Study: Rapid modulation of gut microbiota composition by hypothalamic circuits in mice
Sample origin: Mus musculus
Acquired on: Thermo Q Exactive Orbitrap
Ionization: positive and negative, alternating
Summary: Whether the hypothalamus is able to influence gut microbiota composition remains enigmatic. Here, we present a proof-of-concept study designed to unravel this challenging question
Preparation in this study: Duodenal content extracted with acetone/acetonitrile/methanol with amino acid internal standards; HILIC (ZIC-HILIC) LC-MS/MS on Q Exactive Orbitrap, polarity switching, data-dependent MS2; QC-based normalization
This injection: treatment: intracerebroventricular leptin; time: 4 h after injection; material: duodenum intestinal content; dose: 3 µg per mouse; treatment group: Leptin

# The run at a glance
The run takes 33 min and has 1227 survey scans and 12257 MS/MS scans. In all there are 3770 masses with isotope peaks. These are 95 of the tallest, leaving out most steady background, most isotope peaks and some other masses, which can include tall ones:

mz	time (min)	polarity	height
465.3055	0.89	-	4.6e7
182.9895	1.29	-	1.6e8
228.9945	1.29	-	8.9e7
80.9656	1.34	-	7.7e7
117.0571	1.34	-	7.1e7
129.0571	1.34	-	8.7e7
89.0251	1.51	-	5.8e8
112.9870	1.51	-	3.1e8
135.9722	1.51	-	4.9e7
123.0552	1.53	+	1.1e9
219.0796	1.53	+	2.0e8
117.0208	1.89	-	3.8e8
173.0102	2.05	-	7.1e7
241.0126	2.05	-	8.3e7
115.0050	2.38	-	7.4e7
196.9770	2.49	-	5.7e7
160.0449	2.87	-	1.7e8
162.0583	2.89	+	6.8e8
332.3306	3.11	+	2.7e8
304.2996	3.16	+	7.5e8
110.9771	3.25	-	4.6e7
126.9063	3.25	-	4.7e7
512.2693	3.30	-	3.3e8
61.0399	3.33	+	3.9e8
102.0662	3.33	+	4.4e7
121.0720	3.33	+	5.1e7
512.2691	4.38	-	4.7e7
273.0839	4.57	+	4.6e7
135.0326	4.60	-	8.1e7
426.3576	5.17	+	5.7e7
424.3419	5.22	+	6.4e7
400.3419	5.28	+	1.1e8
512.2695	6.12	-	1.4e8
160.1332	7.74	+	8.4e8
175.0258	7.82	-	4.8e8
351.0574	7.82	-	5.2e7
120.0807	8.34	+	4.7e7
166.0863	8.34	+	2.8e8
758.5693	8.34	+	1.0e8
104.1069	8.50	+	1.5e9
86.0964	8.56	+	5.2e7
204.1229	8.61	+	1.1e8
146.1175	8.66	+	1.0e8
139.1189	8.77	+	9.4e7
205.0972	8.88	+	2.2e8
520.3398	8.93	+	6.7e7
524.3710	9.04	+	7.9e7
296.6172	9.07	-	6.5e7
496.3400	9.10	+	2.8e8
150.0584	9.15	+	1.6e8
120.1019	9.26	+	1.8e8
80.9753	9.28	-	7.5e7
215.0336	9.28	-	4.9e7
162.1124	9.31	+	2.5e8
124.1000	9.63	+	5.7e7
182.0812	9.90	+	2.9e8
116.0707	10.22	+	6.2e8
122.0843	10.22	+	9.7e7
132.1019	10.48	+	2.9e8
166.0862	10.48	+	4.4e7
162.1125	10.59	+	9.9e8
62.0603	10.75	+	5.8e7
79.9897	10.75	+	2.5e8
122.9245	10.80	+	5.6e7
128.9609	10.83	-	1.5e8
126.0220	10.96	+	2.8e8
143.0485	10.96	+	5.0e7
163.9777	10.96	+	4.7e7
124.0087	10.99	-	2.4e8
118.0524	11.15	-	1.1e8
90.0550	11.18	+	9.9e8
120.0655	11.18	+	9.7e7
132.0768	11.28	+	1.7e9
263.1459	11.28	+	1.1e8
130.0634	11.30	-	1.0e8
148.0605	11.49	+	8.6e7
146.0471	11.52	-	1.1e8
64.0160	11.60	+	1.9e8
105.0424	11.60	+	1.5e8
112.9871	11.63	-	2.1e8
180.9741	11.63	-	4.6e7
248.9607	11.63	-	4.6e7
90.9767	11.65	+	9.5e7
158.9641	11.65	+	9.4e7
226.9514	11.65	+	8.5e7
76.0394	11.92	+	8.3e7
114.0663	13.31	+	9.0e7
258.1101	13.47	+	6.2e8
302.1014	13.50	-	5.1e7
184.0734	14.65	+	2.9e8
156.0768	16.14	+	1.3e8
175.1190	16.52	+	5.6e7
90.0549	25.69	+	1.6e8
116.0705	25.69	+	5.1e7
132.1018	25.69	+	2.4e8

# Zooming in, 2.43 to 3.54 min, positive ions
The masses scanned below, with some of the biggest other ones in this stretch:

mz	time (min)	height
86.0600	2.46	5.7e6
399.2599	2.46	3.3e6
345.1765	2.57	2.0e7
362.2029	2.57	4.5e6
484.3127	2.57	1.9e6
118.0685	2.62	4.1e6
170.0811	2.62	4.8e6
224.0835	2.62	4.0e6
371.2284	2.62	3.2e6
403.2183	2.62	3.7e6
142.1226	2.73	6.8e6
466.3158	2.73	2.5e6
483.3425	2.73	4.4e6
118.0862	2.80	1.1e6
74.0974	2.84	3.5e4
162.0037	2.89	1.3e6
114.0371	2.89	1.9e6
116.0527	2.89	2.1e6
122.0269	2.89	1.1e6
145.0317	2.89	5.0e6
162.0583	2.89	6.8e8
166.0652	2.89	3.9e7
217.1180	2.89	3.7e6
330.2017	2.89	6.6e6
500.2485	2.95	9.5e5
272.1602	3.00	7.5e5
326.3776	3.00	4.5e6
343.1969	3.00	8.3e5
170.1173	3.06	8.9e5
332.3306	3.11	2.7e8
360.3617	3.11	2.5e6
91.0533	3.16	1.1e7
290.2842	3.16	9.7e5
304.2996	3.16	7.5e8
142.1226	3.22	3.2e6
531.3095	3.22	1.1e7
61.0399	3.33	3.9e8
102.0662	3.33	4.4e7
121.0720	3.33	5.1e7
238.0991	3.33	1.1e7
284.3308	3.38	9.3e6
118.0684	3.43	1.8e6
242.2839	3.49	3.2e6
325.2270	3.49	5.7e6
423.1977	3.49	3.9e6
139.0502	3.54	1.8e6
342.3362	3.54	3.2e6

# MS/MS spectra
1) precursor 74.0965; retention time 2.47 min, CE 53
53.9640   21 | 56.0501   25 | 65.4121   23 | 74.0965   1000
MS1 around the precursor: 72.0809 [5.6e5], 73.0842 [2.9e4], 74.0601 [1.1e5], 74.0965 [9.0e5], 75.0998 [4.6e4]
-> Tentative composition C4H12N+. This scan alone may not settle the call.

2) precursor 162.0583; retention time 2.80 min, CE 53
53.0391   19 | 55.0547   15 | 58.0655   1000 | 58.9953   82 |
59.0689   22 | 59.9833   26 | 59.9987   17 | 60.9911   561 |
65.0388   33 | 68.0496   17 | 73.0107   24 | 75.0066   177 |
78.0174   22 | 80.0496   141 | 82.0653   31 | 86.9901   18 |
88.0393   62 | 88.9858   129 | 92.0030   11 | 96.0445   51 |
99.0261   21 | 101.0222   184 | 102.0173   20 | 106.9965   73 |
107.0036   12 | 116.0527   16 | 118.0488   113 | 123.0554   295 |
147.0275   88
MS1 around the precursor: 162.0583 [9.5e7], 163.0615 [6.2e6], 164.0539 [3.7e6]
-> Likely formula C6H11NO2S ([M+H]+, ion C6H12NO2S+). Much of the strong signal is not assigned to this ion.

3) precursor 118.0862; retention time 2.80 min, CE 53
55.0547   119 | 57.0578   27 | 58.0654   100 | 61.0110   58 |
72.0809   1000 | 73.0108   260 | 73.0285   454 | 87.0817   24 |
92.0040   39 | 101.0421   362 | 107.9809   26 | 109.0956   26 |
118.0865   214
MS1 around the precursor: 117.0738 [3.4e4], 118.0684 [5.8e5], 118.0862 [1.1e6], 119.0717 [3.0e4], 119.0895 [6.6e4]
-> Ion formula C5H12NO2+; adduct and structure open. (p = 1.00). Likely class: Carboxylic acids and derivatives.
Fragment ions:
55.0547 = C4H7+ loss of CH5NO2
58.0654 = C3H8N+ loss of C2H4O2
72.0809 = C4H10N+ loss of CH2O2
73.0285 = C3H5O2+ loss of C2H7N
118.0865 = precursor

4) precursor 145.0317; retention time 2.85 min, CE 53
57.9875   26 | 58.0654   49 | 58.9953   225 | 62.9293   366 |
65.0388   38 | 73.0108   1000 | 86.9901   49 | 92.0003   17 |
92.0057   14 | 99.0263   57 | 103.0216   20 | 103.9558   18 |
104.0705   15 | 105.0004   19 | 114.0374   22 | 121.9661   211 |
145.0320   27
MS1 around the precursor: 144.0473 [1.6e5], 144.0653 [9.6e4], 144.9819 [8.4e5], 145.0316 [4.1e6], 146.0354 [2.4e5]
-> Appears at about the same time as scan 2, and the two masses fit one molecule, C6H11NO2S, as [M+H]+ there and [M+H-NH3]+ here. That would make the ion C6H9O2S+.
Fragment ions:
58.9953 = C2H3S+ loss of C4H6O2
73.0108 = C3H5S+ loss of C3H4O2
86.9901 = C3H3OS+ loss of C3H6O
99.0263 = C5H7S+ loss of CH2O2
145.0320 = precursor

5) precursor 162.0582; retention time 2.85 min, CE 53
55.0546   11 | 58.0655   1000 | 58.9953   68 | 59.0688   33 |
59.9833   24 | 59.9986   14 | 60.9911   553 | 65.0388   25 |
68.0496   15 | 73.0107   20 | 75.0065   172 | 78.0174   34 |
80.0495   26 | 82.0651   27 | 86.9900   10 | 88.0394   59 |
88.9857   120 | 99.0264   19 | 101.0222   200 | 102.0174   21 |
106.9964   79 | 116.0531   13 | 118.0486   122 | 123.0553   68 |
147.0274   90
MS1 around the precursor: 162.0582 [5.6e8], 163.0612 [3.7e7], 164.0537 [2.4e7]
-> Likely formula C6H11NO2S ([M+H]+, ion C6H12NO2S+). Much of the strong signal is not assigned to this ion.

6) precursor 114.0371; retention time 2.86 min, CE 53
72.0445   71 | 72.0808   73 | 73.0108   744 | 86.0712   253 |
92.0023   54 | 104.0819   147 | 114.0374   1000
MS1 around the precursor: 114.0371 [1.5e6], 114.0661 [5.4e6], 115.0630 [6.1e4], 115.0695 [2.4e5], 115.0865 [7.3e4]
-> Ion formula C5H8NS+; adduct and structure open. (p = 0.99).
Fragment ions:
73.0108 = C3H5S+ loss of C2H3N
114.0374 = precursor

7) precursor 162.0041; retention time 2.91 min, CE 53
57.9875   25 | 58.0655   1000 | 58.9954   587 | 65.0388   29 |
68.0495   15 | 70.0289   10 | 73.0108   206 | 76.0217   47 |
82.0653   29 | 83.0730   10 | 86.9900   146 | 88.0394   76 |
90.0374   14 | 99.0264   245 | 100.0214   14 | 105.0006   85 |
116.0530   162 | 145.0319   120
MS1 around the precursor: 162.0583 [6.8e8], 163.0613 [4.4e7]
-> Ranked ion formulas (unconfirmed): C5H8NOS2+ 0.77. Assuming C5H8NOS2+: fragments: 99.0264 C5H7S+, 86.9900 C3H3OS+, 76.0217 C2H6NS+, 73.0108 C3H5S+, 58.9954 C2H3S+, 58.0655 C3H8N+. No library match. The spectrum may be mixed.

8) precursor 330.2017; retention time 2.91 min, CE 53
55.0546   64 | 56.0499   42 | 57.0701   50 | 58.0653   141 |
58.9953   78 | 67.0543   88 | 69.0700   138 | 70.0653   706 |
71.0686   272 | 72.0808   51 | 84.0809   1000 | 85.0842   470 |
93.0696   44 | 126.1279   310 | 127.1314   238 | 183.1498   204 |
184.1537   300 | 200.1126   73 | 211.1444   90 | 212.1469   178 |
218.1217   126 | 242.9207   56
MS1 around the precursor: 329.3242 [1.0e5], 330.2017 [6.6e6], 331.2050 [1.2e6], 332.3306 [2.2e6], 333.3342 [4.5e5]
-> Low-mass fragments fit 126.1279 C8H16N+, 84.0809 C5H10N+, 72.0808 C4H10N+, 70.0653 C4H8N+, 69.0700 C5H9+, 67.0543 C5H7+, 58.0653 C3H8N+, 55.0546 C4H7+. Commonly read as 84.0809 (lysine or pipecolate immonium), 70.0653 (proline immonium), though other structures fit. No formula scored well. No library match.

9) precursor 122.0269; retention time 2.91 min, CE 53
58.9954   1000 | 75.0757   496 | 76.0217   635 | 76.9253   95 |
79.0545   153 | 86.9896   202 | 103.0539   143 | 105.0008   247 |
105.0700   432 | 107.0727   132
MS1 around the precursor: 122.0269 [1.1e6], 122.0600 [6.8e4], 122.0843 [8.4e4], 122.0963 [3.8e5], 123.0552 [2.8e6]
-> Best structure, with high confidence: Cysteine, NC(CS)C(=O)O (C3H7NO2S, [M+H]+). (p = 0.97). Likely class: Carboxylic acids and derivatives.
Possible structures for C3H7NO2S [M+H]+ (probability):
Cysteine, NC(CS)C(=O)O 0.97
not listed 0.03
Fragment ions:
58.9954 = C2H3S+ loss of CH5NO2
76.0217 = C2H6NS+ loss of CH2O2
86.9896 = C3H3OS+ loss of H2O + NH3
105.0008 = C3H5O2S+ loss of NH3

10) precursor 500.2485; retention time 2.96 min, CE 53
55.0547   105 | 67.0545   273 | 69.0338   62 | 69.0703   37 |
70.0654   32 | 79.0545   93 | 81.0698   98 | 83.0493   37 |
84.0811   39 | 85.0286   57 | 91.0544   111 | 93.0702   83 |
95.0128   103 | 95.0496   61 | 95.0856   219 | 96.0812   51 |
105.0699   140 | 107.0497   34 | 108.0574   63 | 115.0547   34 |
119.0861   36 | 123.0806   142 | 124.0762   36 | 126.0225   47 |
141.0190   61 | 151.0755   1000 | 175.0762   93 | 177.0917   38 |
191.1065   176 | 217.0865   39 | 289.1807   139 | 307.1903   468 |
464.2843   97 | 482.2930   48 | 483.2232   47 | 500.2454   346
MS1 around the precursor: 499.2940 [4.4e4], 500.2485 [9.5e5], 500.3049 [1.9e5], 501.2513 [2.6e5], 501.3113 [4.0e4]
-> Likely formula C24H34O10 ([M+NH4]+, ion C24H38NO10+). (p = 0.96).
Fragment ions:
55.0547 = C4H7+
67.0545 = C5H7+
69.0338 = C4H5O+
79.0545 = C6H7+
81.0698 = C6H9+
85.0286 = C4H5O2+
91.0544 = C7H7+
93.0702 = C7H9+
95.0128 = C5H3O2+
95.0496 = C6H7O+
95.0856 = C7H11+
105.0699 = C8H9+
123.0806 = C8H11O+
141.0190 = C6H5O4+
151.0755 = C9H11O2+
175.0762 = C11H11O2+
191.1065 = C12H15O2+
289.1807 = C18H25O3+
307.1903 = C18H27O4+
483.2232 = C24H35O10+ loss of NH3
500.2454 = precursor

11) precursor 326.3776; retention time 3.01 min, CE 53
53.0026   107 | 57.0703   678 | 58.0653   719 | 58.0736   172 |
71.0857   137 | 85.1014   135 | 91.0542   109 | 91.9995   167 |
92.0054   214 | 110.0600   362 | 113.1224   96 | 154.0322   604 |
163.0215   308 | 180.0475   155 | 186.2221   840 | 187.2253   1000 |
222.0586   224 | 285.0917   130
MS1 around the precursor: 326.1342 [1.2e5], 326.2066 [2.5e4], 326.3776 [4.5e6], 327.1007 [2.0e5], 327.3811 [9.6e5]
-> Ion formula C22H48N+; adduct and structure open. Much of the strong signal is not assigned to this ion.

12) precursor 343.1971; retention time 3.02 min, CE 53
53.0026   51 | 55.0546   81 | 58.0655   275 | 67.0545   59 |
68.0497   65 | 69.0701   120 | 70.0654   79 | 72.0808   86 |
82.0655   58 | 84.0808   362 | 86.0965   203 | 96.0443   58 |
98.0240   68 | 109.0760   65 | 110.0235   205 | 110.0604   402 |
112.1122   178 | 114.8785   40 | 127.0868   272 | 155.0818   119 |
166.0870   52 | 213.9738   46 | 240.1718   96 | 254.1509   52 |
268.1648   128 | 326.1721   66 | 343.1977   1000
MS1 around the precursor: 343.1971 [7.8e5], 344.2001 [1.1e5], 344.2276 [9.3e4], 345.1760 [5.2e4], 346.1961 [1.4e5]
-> Best formula C15H26N4O5 as [M+H]+; not identified further.
Fragment ions:
53.0026 = C3HO+
55.0546 = C4H7+
58.0655 = C3H8N+
67.0545 = C5H7+
68.0497 = C4H6N+
69.0701 = C5H9+
70.0654 = C4H8N+
72.0808 = C4H10N+
82.0655 = C5H8N+
84.0808 = C5H10N+
86.0965 = C5H12N+
96.0443 = C5H6NO+
98.0240 = C4H4NO2+
109.0760 = C6H9N2+
110.0235 = C5H4NO2+
110.0604 = C6H8NO+
112.1122 = C7H14N+
127.0868 = C6H11N2O+
155.0818 = C7H11N2O2+
166.0870 = C9H12NO2+
240.1718 = C12H22N3O2+
254.1509 = C12H20N3O3+ loss of C3H7NO2
326.1721 = C15H24N3O5+ loss of NH3
343.1977 = precursor

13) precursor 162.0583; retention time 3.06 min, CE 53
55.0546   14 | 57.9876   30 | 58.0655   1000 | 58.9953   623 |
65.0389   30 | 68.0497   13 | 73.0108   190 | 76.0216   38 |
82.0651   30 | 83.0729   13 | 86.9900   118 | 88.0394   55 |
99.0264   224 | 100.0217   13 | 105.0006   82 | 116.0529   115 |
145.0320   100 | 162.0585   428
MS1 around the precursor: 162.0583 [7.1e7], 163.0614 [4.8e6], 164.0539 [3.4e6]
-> Likely formula C6H11NO2S ([M+H]+, ion C6H12NO2S+). (p = 1.00). Likely class: Carboxylic acids and derivatives.
Possible structures for C6H11NO2S [M+H]+ (probability):
CC1(C)NC(C(=O)O)CS1 0.29
2-ethyl-1,3-thiazolidine-4-carboxylic acid, CCC1NC(C(=O)O)CS1 0.24
6-methylthiomorpholine-3-carboxylic acid, CC1CNC(C(=O)O)CS1 0.04
not listed 0.43
Fragment ions:
58.0655 = C3H8N+
58.9953 = C2H3S+
73.0108 = C3H5S+ loss of C3H7NO2
86.9900 = C3H3OS+ loss of C3H9NO
88.0394 = C3H6NO2+ loss of C3H6S
99.0264 = C5H7S+ loss of CH5NO2
105.0006 = C3H5O2S+ loss of C3H7N
116.0529 = C5H10NS+ loss of CH2O2
145.0320 = C6H9O2S+ loss of NH3
162.0585 = precursor

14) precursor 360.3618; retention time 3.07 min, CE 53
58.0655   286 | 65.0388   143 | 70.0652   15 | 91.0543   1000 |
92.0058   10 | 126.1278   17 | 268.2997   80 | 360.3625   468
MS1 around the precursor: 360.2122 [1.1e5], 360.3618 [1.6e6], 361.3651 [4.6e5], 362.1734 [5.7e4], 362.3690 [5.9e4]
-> [M]+ of C25H46N: Cetalkonium, CCCCCCCCCCCCCCCC[N+](C)(C)Cc1ccccc1, or an isomer much like it. (p = 0.96). Likely class: Benzene and substituted derivatives.
Fragment ions:
58.0655 = C3H8N+
65.0388 = C5H5+
91.0543 = C7H7+
268.2997 = C18H38N+ loss of C7H8
360.3625 = precursor

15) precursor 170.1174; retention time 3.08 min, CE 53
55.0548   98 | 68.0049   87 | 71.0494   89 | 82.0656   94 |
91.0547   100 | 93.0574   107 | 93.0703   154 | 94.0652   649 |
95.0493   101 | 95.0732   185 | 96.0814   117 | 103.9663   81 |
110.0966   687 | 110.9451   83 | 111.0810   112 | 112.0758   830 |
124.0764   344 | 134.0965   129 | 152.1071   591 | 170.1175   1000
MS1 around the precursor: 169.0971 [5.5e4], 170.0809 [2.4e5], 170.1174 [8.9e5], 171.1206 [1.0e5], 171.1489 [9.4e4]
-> Ion formula C9H16NO2+; adduct and structure open. (p = 0.99).
Fragment ions:
55.0548 = C4H7+
71.0494 = C4H7O+ loss of C5H9NO
82.0656 = C5H8N+ loss of C4H8O2
91.0547 = C7H7+
93.0574 = C6H7N+•
93.0703 = C7H9+ loss of C2H7NO2
94.0652 = C6H8N+ loss of C3H8O2
95.0493 = C6H7O+ loss of C3H9NO
96.0814 = C6H10N+ loss of C3H6O2
110.0966 = C7H12N+ loss of C2H4O2
111.0810 = C7H11O+ loss of C2H5NO
112.0758 = C6H10NO+ loss of C3H6O
124.0764 = C7H10NO+ loss of C2H6O
134.0965 = C9H12N+ loss of 2 H2O
152.1071 = C9H14NO+ loss of H2O
170.1175 = precursor

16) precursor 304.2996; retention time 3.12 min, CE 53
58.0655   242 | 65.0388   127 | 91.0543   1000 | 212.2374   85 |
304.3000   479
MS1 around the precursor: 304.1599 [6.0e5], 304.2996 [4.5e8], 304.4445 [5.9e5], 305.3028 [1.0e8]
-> [M]+ of C21H38N: Benzododecinium, CCCCCCCCCCCC[N+](C)(C)Cc1ccccc1, or an isomer much like it. (p = 0.97). Likely class: Benzene and substituted derivatives.
Fragment ions:
58.0655 = C3H8N+
65.0388 = C5H5+
91.0543 = C7H7+
212.2374 = C14H30N+ loss of C7H8
304.3000 = precursor

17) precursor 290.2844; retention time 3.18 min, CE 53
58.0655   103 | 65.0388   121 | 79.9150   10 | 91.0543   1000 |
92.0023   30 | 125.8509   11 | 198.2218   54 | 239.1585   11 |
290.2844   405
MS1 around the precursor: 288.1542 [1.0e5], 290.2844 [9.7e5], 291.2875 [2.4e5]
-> Ion formula C20H36N+; adduct and structure open. (p = 1.00). Likely class: Benzene and substituted derivatives.
Fragment ions:
58.0655 = C3H8N+
65.0388 = C5H5+
91.0543 = C7H7+
198.2218 = C13H28N+ loss of C7H8
290.2844 = precursor

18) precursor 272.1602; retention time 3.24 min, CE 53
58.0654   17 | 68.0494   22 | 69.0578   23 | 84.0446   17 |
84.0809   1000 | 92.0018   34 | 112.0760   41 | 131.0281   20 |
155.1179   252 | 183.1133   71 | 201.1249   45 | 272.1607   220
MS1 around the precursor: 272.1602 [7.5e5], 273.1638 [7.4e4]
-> Formula C12H21N3O4 ([M+H]+), rings plus double bonds: 4. No structure assigned.
Fragment ions:
84.0809 = C5H10N+
112.0760 = C6H10NO+
155.1179 = C8H15N2O+
183.1133 = C9H15N2O2+ loss of C3H7NO2
272.1607 = precursor

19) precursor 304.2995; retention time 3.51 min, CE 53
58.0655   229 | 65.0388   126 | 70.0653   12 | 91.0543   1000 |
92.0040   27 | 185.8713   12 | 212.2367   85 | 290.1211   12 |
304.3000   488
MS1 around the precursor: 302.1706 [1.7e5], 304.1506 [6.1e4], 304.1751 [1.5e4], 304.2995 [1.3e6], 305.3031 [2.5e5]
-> [M]+ of C21H38N: Benzododecinium, CCCCCCCCCCCC[N+](C)(C)Cc1ccccc1, or an isomer much like it. (p = 0.96). Likely class: Benzene and substituted derivatives.
Fragment ions:
58.0655 = C3H8N+
65.0388 = C5H5+
91.0543 = C7H7+
212.2367 = C14H30N+ loss of C7H8
304.3000 = precursor

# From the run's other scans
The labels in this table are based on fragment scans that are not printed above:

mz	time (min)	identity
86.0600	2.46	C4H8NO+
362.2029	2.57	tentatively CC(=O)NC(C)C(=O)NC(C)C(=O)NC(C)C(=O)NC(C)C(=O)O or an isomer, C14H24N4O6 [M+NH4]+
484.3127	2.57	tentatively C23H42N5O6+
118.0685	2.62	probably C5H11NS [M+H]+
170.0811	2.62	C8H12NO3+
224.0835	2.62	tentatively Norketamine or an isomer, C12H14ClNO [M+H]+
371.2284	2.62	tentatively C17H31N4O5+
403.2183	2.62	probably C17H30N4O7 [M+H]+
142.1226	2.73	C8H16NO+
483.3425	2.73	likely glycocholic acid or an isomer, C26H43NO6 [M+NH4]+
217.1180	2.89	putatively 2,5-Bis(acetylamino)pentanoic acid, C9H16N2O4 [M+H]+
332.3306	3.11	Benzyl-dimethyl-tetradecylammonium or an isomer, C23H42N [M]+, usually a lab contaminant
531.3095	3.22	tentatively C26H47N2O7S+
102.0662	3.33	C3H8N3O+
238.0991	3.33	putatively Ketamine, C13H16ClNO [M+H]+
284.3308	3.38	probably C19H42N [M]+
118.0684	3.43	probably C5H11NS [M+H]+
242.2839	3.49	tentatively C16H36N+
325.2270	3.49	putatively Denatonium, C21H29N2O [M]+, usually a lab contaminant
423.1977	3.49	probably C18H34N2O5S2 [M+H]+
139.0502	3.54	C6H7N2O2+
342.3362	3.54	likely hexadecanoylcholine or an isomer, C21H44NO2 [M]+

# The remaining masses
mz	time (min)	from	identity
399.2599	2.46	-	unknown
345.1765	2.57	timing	probably [M+H]+ of the molecule that gives 362.2029 (C14H24N4O6)
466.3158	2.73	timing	probably [M+H]+ of the molecule that gives 483.3425 (likely glycocholic acid or an isomer)
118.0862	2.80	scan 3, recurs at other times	C5H12NO2+ (perhaps background, or a peak's tail)
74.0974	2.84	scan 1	tentatively C4H12N+
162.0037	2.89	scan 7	unknown
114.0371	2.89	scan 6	C5H8NS+
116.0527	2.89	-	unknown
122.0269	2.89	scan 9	Cysteine, C3H7NO2S [M+H]+
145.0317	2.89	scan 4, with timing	probably [M+H-NH3]+ of the molecule that gives 162.0583 (C6H11NO2S)
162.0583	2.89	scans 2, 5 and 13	probably C6H11NO2S [M+H]+ (the spectrum may be mixed)
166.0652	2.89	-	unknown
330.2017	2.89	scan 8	unknown
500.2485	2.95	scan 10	probably C24H34O10 [M+NH4]+
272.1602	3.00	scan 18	probably C12H21N3O4 [M+H]+
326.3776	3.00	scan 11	probably C22H48N+ (the spectrum may be mixed)
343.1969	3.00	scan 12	probably C15H26N4O5 [M+H]+
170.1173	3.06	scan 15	C9H16NO2+
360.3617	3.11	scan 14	Cetalkonium or an isomer, C25H46N [M]+, usually a lab contaminant
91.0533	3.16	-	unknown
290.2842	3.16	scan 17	C20H36N+
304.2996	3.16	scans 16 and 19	Benzododecinium or an isomer, C21H38N [M]+, usually a lab contaminant
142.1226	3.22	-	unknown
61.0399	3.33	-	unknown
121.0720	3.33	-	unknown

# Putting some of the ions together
- At 2.57 min, 2 masses probably come from one molecule, tentatively CC(=O)NC(C)C(=O)NC(C)C(=O)NC(C)C(=O)NC(C)C(=O)O or an isomer (C14H24N4O6): 362.2029 [M+NH4]+ and 345.1765 [M+H]+.
- At 2.73 min, 2 masses probably come from one molecule, likely glycocholic acid or an isomer (C26H43NO6): 483.3425 [M+NH4]+ and 466.3158 [M+H]+.
- At 2.89 min, 2 masses probably come from one molecule, C6H11NO2S: 162.0583 [M+H]+ and 145.0317 [M+H-NH3]+.